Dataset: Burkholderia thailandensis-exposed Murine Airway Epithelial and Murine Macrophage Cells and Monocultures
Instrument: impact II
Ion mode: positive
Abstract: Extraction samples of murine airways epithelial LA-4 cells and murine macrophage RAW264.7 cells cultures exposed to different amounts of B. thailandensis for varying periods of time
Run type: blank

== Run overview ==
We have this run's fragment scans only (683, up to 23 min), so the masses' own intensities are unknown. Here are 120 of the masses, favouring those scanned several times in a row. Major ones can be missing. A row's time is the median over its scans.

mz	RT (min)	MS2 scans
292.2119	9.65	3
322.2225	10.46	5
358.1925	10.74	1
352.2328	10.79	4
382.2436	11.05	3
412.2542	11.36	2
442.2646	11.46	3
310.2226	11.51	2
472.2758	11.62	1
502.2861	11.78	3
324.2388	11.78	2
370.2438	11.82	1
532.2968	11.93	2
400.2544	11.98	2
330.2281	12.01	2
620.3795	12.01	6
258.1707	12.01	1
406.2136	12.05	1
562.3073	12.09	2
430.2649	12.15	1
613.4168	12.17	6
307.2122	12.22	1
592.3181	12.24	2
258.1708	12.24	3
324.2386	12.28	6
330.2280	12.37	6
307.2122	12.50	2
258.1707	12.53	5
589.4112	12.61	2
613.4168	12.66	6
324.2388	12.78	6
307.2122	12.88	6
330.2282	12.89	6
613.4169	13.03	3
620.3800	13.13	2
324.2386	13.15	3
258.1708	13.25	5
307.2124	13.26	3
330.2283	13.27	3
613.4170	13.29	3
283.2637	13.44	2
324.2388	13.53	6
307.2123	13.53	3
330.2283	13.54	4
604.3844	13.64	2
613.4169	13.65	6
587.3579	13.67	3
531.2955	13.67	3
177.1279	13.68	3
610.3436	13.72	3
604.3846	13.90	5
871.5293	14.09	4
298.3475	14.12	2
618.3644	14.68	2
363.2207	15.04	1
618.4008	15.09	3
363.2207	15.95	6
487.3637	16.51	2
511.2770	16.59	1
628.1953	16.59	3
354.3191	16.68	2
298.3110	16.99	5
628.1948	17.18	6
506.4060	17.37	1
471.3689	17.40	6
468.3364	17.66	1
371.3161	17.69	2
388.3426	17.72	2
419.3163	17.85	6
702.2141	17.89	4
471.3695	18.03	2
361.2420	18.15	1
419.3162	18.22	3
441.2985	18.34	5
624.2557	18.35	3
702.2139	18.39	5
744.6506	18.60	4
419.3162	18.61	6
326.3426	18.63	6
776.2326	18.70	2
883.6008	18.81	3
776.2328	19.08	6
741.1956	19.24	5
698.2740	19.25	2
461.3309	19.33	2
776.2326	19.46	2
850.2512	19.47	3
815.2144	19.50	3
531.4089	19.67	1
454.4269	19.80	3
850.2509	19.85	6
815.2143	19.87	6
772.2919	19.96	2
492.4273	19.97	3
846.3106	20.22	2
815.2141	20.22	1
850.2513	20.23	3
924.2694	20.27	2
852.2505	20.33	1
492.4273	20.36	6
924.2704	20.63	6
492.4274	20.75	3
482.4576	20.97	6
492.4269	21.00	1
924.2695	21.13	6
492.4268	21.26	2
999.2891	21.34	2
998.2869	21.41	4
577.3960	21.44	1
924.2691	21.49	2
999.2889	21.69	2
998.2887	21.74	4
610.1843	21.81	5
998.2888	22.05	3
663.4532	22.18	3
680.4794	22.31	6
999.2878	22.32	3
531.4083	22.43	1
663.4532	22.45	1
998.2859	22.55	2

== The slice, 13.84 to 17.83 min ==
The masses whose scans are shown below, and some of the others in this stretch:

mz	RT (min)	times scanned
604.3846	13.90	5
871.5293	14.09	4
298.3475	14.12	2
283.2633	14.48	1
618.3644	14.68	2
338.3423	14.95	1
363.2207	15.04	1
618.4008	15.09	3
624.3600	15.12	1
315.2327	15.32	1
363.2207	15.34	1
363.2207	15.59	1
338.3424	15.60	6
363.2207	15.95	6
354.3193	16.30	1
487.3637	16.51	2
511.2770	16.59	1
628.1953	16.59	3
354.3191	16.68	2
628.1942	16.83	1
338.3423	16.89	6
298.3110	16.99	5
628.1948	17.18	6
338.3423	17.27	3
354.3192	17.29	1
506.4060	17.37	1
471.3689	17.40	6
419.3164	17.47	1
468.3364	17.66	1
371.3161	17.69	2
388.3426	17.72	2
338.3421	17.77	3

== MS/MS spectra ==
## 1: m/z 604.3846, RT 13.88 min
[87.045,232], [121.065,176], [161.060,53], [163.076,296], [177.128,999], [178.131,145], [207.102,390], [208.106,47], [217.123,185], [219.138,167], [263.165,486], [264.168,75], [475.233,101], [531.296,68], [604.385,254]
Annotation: Likely Cc1cc(CCC(=O)OCCOCCOCCOC(=O)CCc2cc(C)c(O)c(C(C)(C)C)c2)cc(C(C)(C)C)c1O (C34H50O8, [M+NH4]+). Class: Benzene and substituted derivatives.
Structure candidates for C34H50O8 [M+NH4]+, most likely first: 0.84 Cc1cc(CCC(=O)OCCOCCOCCOC(=O)CCc2cc(C)c(O)c(C(C)(C)C)c2)cc(C(C)(C)C)c1O; 0.16 other
Fragment ions: 604.385: C34H54NO8+ (precursor); 531.296: C30H43O8+ loss of C4H11N; 475.233: C26H35O8+ loss of C8H19N; 263.165: C16H23O3+ from *CCOC(=O)CCc1cc(C)c(O)c(C(C)(C)C)c1; 219.138: C14H19O2+ from *C(=O)CCc1cc(C)c(O)c(C(C)(C)C)c1; 217.123: C14H17O2+; 207.102: C12H15O3+; 177.128: C12H17O+ from *Cc1cc(C)c(O)c(C(C)(C)C)c1; 163.076: C10H11O2+; 161.060: C10H9O2+; 121.065: C8H9O+; 87.045: C4H7O2+

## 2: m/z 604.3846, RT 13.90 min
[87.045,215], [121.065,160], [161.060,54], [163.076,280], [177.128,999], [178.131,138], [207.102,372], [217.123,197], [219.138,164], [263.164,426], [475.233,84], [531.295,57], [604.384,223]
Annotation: Likely Cc1cc(CCC(=O)OCCOCCOCCOC(=O)CCc2cc(C)c(O)c(C(C)(C)C)c2)cc(C(C)(C)C)c1O (C34H50O8, [M+NH4]+). Class: Benzene and substituted derivatives.
Structure candidates for C34H50O8 [M+NH4]+, most likely first: 0.84 Cc1cc(CCC(=O)OCCOCCOCCOC(=O)CCc2cc(C)c(O)c(C(C)(C)C)c2)cc(C(C)(C)C)c1O; 0.16 other
Fragment ions: 604.384: C34H54NO8+ (precursor); 531.295: C30H43O8+ loss of C4H11N; 475.233: C26H35O8+ loss of C8H19N; 263.164: C16H23O3+ from *CCOC(=O)CCc1cc(C)c(O)c(C(C)(C)C)c1; 219.138: C14H19O2+ from *C(=O)CCc1cc(C)c(O)c(C(C)(C)C)c1; 217.123: C14H17O2+; 207.102: C12H15O3+; 177.128: C12H17O+ from *Cc1cc(C)c(O)c(C(C)(C)C)c1; 163.076: C10H11O2+; 161.060: C10H9O2+; 121.065: C8H9O+; 87.045: C4H7O2+

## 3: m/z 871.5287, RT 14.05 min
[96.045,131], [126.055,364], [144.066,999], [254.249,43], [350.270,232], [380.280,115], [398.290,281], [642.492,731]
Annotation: Fragments with one fitting formula: 144.066 C6H10NO3+, 96.045 C5H6NO+. Formula: undetermined. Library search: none.

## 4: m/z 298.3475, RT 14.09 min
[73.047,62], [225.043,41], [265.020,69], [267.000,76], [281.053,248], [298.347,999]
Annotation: Likely siloxane background ion.

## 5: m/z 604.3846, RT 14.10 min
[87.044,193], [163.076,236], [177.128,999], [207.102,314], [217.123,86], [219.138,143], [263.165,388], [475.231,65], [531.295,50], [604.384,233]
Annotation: Likely Cc1cc(CCC(=O)OCCOCCOCCOC(=O)CCc2cc(C)c(O)c(C(C)(C)C)c2)cc(C(C)(C)C)c1O (C34H50O8, [M+NH4]+). Class: Benzene and substituted derivatives.
Structure candidates for C34H50O8 [M+NH4]+, most likely first: 0.83 Cc1cc(CCC(=O)OCCOCCOCCOC(=O)CCc2cc(C)c(O)c(C(C)(C)C)c2)cc(C(C)(C)C)c1O; 0.17 other
Fragment ions: 604.384: C34H54NO8+ (precursor); 531.295: C30H43O8+ loss of C4H11N; 475.231: C26H35O8+ loss of C8H19N; 263.165: C16H23O3+ from *CCOC(=O)CCc1cc(C)c(O)c(C(C)(C)C)c1; 219.138: C14H19O2+ from *C(=O)CCc1cc(C)c(O)c(C(C)(C)C)c1; 217.123: C14H17O2+; 207.102: C12H15O3+; 177.128: C12H17O+ from *Cc1cc(C)c(O)c(C(C)(C)C)c1; 163.076: C10H11O2+; 87.044: C4H7O2+

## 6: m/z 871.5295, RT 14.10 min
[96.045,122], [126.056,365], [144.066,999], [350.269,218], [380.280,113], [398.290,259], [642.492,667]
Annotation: Fragments with one fitting formula: 144.066 C6H10NO3+, 126.056 C6H8NO2+. Formula: undetermined. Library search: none.

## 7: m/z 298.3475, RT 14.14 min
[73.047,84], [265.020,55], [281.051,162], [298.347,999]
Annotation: Likely siloxane background ion.

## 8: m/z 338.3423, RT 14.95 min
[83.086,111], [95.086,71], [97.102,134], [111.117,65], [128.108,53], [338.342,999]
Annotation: Ion C22H44NO+, likely [M+H]+ of C22H43NO; structure open.
Fragment ions: 338.342: C22H44NO+ (precursor); 128.108: C7H14NO+; 111.117: C8H15+; 95.086: C7H11+; 83.086: C6H11+

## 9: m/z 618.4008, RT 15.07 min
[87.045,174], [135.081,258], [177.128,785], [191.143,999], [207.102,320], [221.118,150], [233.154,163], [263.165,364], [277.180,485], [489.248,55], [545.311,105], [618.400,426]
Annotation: Ion C35H56NO8+, likely [M+NH4]+ of C35H52O8; structure open. Class: Benzene and substituted derivatives.
Structure candidates for C35H52O8 [M+NH4]+, most likely first: 0.06 COc1c(C)cc(CCC(=O)OCCOCCOCCOC(=O)CCc2cc(C)c(O)c(C(C)(C)C)c2)cc1C(C)(C)C; 0.05 CCC(C)(C)c1cc(CCC(=O)OCCOCCOCCOC(=O)CCc2cc(C)c(O)c(C(C)(C)C)c2)cc(C)c1O (in silico); 0.03 Cc1cc(CCC(=O)OCCOCCOCCOC(=O)CCc2cc(C(C)(C)C)c(O)c(C)c2C)cc(C(C)(C)C)c1O (in silico); 0.86 other
Fragment ions: 618.400: C35H56NO8+ (precursor); 545.311: C31H45O8+ loss of C4H11N; 489.248: C27H37O8+ loss of C8H19N; 277.180: C17H25O3+; 263.165: C16H23O3+; 233.154: C15H21O2+; 221.118: C13H17O3+; 207.102: C12H15O3+; 191.143: C13H19O+; 177.128: C12H17O+; 135.081: C9H11O+; 87.045: C4H7O2+

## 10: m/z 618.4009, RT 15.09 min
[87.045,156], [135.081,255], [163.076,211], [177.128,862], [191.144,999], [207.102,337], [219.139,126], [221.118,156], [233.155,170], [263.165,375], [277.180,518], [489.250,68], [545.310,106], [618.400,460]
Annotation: Ion C35H56NO8+, likely [M+NH4]+ of C35H52O8; structure open. Class: Benzene and substituted derivatives.
Structure candidates for C35H52O8 [M+NH4]+, most likely first: 0.06 COc1c(C)cc(CCC(=O)OCCOCCOCCOC(=O)CCc2cc(C)c(O)c(C(C)(C)C)c2)cc1C(C)(C)C; 0.05 CCC(C)(C)c1cc(CCC(=O)OCCOCCOCCOC(=O)CCc2cc(C)c(O)c(C(C)(C)C)c2)cc(C)c1O (in silico); 0.03 Cc1cc(CCC(=O)OCCOCCOCCOC(=O)CCc2cc(C(C)(C)C)c(O)c(C)c2C)cc(C(C)(C)C)c1O (in silico); 0.86 other
Fragment ions: 618.400: C35H56NO8+ (precursor); 545.310: C31H45O8+ loss of C4H11N; 489.250: C27H37O8+ loss of C8H19N; 277.180: C17H25O3+; 263.165: C16H23O3+; 233.155: C15H21O2+; 221.118: C13H17O3+; 219.139: C14H19O2+; 207.102: C12H15O3+; 191.144: C13H19O+; 177.128: C12H17O+; 163.076: C10H11O2+; 135.081: C9H11O+; 87.045: C4H7O2+

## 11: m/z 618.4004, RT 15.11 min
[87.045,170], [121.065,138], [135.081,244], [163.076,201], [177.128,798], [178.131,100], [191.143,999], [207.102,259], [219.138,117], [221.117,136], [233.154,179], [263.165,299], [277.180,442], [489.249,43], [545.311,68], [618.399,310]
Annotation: Ion C35H56NO8+, likely [M+NH4]+ of C35H52O8; structure open. Class: Benzene and substituted derivatives.
Structure candidates for C35H52O8 [M+NH4]+, most likely first: 0.06 COc1c(C)cc(CCC(=O)OCCOCCOCCOC(=O)CCc2cc(C)c(O)c(C(C)(C)C)c2)cc1C(C)(C)C; 0.05 CCC(C)(C)c1cc(CCC(=O)OCCOCCOCCOC(=O)CCc2cc(C)c(O)c(C(C)(C)C)c2)cc(C)c1O (in silico); 0.03 Cc1cc(CCC(=O)OCCOCCOCCOC(=O)CCc2cc(C(C)(C)C)c(O)c(C)c2C)cc(C(C)(C)C)c1O (in silico); 0.86 other
Fragment ions: 618.399: C35H56NO8+ (precursor); 545.311: C31H45O8+ loss of C4H11N; 489.249: C27H37O8+ loss of C8H19N; 277.180: C17H25O3+; 263.165: C16H23O3+; 233.154: C15H21O2+; 221.117: C13H17O3+; 219.138: C14H19O2+; 207.102: C12H15O3+; 191.143: C13H19O+; 177.128: C12H17O+; 163.076: C10H11O2+; 135.081: C9H11O+; 121.065: C8H9O+; 87.045: C4H7O2+

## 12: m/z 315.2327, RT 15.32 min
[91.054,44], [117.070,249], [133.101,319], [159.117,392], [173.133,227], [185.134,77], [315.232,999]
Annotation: Ion C21H31O2+, likely [M+H]+ of C21H30O2; structure open.
Structure candidates for C21H30O2 [M+H]+, most likely first: 0.22 CC(C)c1ccc2c(c1)CCC1C(C)(COC=O)CCCC21C; 0.07 C#CC12CCCC=C1C1(C)CCC3(OCCO3)C(C)(C)C1CC2; 0.71 other
Fragment ions: 315.232: C21H31O2+ (precursor); 173.133: C13H17+ loss of C8H14O2; 159.117: C12H15+ loss of C9H16O2; 133.101: C10H13+ loss of C11H18O2; 117.070: C9H9+ loss of C12H22O2; 91.054: C7H7+

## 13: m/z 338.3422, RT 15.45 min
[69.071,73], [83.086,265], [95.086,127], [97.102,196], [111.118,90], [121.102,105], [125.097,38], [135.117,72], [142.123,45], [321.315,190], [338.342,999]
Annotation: Tentatively the lipid FA 22:1 amide (C22H43NO, [M+H]+).
Fragment ions: 338.342: C22H44NO+ (precursor); 321.315: C22H41O+ loss of NH3; 142.123: C8H16NO+ loss of C14H28; 135.117: C10H15+; 125.097: C8H13O+; 121.102: C9H13+; 111.118: C8H15+; 97.102: C7H13+; 95.086: C7H11+; 83.086: C6H11+; 69.071: C5H9+

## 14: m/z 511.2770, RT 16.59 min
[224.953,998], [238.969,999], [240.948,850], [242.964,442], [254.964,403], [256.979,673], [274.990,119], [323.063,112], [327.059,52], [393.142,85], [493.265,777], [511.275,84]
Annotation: Neutral losses: H2O to 493.265. Tentative formulas, best first: C25H43N4O3S2+ 0.29. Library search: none.

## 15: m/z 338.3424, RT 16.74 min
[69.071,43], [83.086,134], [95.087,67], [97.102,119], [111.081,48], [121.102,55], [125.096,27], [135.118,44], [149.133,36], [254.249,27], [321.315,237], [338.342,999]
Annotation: Tentatively the lipid FA 22:1 amide (C22H43NO, [M+H]+).
Fragment ions: 338.342: C22H44NO+ (precursor); 321.315: C22H41O+ loss of NH3; 254.249: C16H32NO+ loss of C6H12; 149.133: C11H17+; 135.118: C10H15+; 125.096: C8H13O+; 121.102: C9H13+; 111.081: C7H11O+; 97.102: C7H13+; 95.087: C7H11+; 83.086: C6H11+; 69.071: C5H9+

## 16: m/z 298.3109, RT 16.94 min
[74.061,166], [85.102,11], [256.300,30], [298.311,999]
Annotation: Ion C19H40NO+, likely [M+H]+ of C19H39NO; structure open.
Fragment ions: 298.311: C19H40NO+ (precursor); 256.300: C17H38N+ loss of C2H2O; 85.102: C6H13+; 74.061: C3H8NO+

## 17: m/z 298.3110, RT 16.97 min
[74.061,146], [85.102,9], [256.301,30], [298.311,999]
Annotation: Ion C19H40NO+, likely [M+H]+ of C19H39NO; structure open.
Fragment ions: 298.311: C19H40NO+ (precursor); 256.301: C17H38N+ loss of C2H2O; 85.102: C6H13+; 74.061: C3H8NO+

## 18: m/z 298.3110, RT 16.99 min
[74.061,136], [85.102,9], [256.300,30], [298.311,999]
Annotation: Ion C19H40NO+, likely [M+H]+ of C19H39NO; structure open.
Fragment ions: 298.311: C19H40NO+ (precursor); 256.300: C17H38N+ loss of C2H2O; 85.102: C6H13+; 74.061: C3H8NO+

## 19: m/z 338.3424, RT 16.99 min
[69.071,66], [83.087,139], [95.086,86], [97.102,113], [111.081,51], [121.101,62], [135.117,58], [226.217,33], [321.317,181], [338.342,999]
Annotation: Tentatively the lipid FA 22:1 amide (C22H43NO, [M+H]+).
Fragment ions: 338.342: C22H44NO+ (precursor); 321.317: C22H41O+ loss of NH3; 226.217: C14H28NO+ loss of C8H16; 135.117: C10H15+; 121.101: C9H13+; 111.081: C7H11O+; 97.102: C7H13+; 95.086: C7H11+; 83.087: C6H11+; 69.071: C5H9+

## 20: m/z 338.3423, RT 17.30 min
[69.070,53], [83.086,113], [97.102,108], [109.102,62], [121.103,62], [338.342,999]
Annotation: The ion is C22H44NO+.
Fragment ions: 338.342: C22H44NO+ (precursor); 109.102: C8H13+; 97.102: C7H13+; 83.086: C6H11+; 69.070: C5H9+

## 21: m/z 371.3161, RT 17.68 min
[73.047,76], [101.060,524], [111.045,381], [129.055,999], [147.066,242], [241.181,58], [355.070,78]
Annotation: Formula C22H42O4, ion [M+H]+. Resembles Di(2-ethylhexyl) adipate (C(CC)(CCCC)COC(=O)CCCCC(=O)OCC(CC)CCCC) but not peak for peak; possibly an isomer. Compound class: Lipids and lipid-like molecules / Fatty Acyls.
Fragment ions: 241.181: C14H25O3+ loss of C8H18O; 147.066: C6H11O4+; 129.055: C6H9O3+; 111.045: C6H7O2+; 101.060: C5H9O2+

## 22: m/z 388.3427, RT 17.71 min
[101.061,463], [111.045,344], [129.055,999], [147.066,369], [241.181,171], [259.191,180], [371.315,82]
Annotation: Elutes with scan 21, and together they fit one molecule, C22H42O4, as [M+H]+ there and [M+NH4]+ here. The ion is then C22H46NO4+.
Fragment ions: 371.315: C22H43O4+ loss of NH3; 259.191: C14H27O4+ loss of C8H19N; 147.066: C6H11O4+; 129.055: C6H9O3+; 111.045: C6H7O2+; 101.061: C5H9O2+

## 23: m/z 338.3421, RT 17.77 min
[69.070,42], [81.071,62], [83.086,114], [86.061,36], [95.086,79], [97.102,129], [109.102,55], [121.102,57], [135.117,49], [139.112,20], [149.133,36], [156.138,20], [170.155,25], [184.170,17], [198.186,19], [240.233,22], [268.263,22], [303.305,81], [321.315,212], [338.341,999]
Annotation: Ion C22H44NO+, likely [M+H]+ of C22H43NO; structure open. Class: Fatty Acyls.
Fragment ions: 338.341: C22H44NO+ (precursor); 321.315: C22H41O+ loss of NH3; 303.305: C22H39+ loss of H2O + NH3; 268.263: C17H34NO+ loss of C5H10; 240.233: C15H30NO+ loss of C7H14; 198.186: C12H24NO+ loss of C10H20; 184.170: C11H22NO+ loss of C11H22; 170.155: C10H20NO+ loss of C12H24; 156.138: C9H18NO+ loss of C13H26; 149.133: C11H17+; 139.112: C9H15O+ loss of C13H29N; 135.117: C10H15+; 121.102: C9H13+; 109.102: C8H13+; 97.102: C7H13+; 95.086: C7H11+; 86.061: C4H8NO+; 83.086: C6H11+; 81.071: C6H9+; 69.070: C5H9+

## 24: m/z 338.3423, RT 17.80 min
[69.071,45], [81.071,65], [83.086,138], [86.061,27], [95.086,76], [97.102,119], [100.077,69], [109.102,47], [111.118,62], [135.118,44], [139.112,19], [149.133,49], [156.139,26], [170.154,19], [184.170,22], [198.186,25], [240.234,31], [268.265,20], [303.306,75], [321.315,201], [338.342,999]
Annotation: Level 3: C22H43NO | [M+H]+ | FA 22:1 amide or isomer. (fatty acid amide).
Fragment ions: 338.342: C22H44NO+ (precursor); 321.315: C22H41O+ loss of NH3; 303.306: C22H39+ loss of H2O + NH3; 149.133: C11H17+; 135.118: C10H15+; 111.118: C8H15+; 109.102: C8H13+; 100.077: C5H10NO+; 97.102: C7H13+; 95.086: C7H11+; 83.086: C6H11+; 81.071: C6H9+; 69.071: C5H9+

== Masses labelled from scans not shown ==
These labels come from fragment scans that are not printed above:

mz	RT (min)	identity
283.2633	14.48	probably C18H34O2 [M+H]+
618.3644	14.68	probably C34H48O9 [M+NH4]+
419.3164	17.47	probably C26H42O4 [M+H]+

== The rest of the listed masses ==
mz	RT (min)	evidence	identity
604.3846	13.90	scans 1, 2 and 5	likely Cc1cc(CCC(=O)OCCOCCOCCOC(=O)CCc2cc(C)c(O)c(C(C)(C)C)c2)cc(C(C)(C)C)c1O, C34H50O8 [M+NH4]+, usually a lab contaminant
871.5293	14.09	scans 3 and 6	unlabelled
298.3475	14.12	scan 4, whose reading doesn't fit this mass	unlabelled
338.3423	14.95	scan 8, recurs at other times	probably C22H43NO [M+H]+ (perhaps background, or a peak's tail)
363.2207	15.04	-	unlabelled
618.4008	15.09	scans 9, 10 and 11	probably C35H52O8 [M+NH4]+
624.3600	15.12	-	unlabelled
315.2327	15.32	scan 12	probably C21H30O2 [M+H]+
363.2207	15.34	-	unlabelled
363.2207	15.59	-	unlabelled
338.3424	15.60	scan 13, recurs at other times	tentatively FA 22:1 amide, C22H43NO [M+H]+, usually a lab contaminant (perhaps background, or a peak's tail)
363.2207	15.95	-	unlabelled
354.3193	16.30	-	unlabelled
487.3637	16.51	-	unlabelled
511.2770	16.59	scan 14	unlabelled
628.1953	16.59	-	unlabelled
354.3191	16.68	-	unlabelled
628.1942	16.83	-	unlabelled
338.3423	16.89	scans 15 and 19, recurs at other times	tentatively FA 22:1 amide, C22H43NO [M+H]+, usually a lab contaminant (perhaps background, or a peak's tail)
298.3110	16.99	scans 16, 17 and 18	probably C19H39NO [M+H]+
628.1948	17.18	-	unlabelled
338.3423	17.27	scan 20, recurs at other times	C22H44NO+ (perhaps background, or a peak's tail)
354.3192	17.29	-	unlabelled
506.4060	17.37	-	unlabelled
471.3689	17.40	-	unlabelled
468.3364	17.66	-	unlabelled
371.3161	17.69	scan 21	tentatively Di(2-ethylhexyl) adipate or an isomer, C22H42O4 [M+H]+, usually a lab contaminant
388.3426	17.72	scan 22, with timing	probably [M+NH4]+ of the molecule that gives 371.3161 (tentatively Di(2-ethylhexyl) adipate or an isomer), usually a lab contaminant
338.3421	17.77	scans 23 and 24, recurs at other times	tentatively FA 22:1 amide or an isomer, C22H43NO [M+H]+, usually a lab contaminant (perhaps background, or a peak's tail)

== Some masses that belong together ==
- At 17.69 min, 2 masses probably come from one molecule, tentatively Di(2-ethylhexyl) adipate or an isomer (C22H42O4), usually a lab contaminant: 371.3161 [M+H]+ and 388.3426 [M+NH4]+.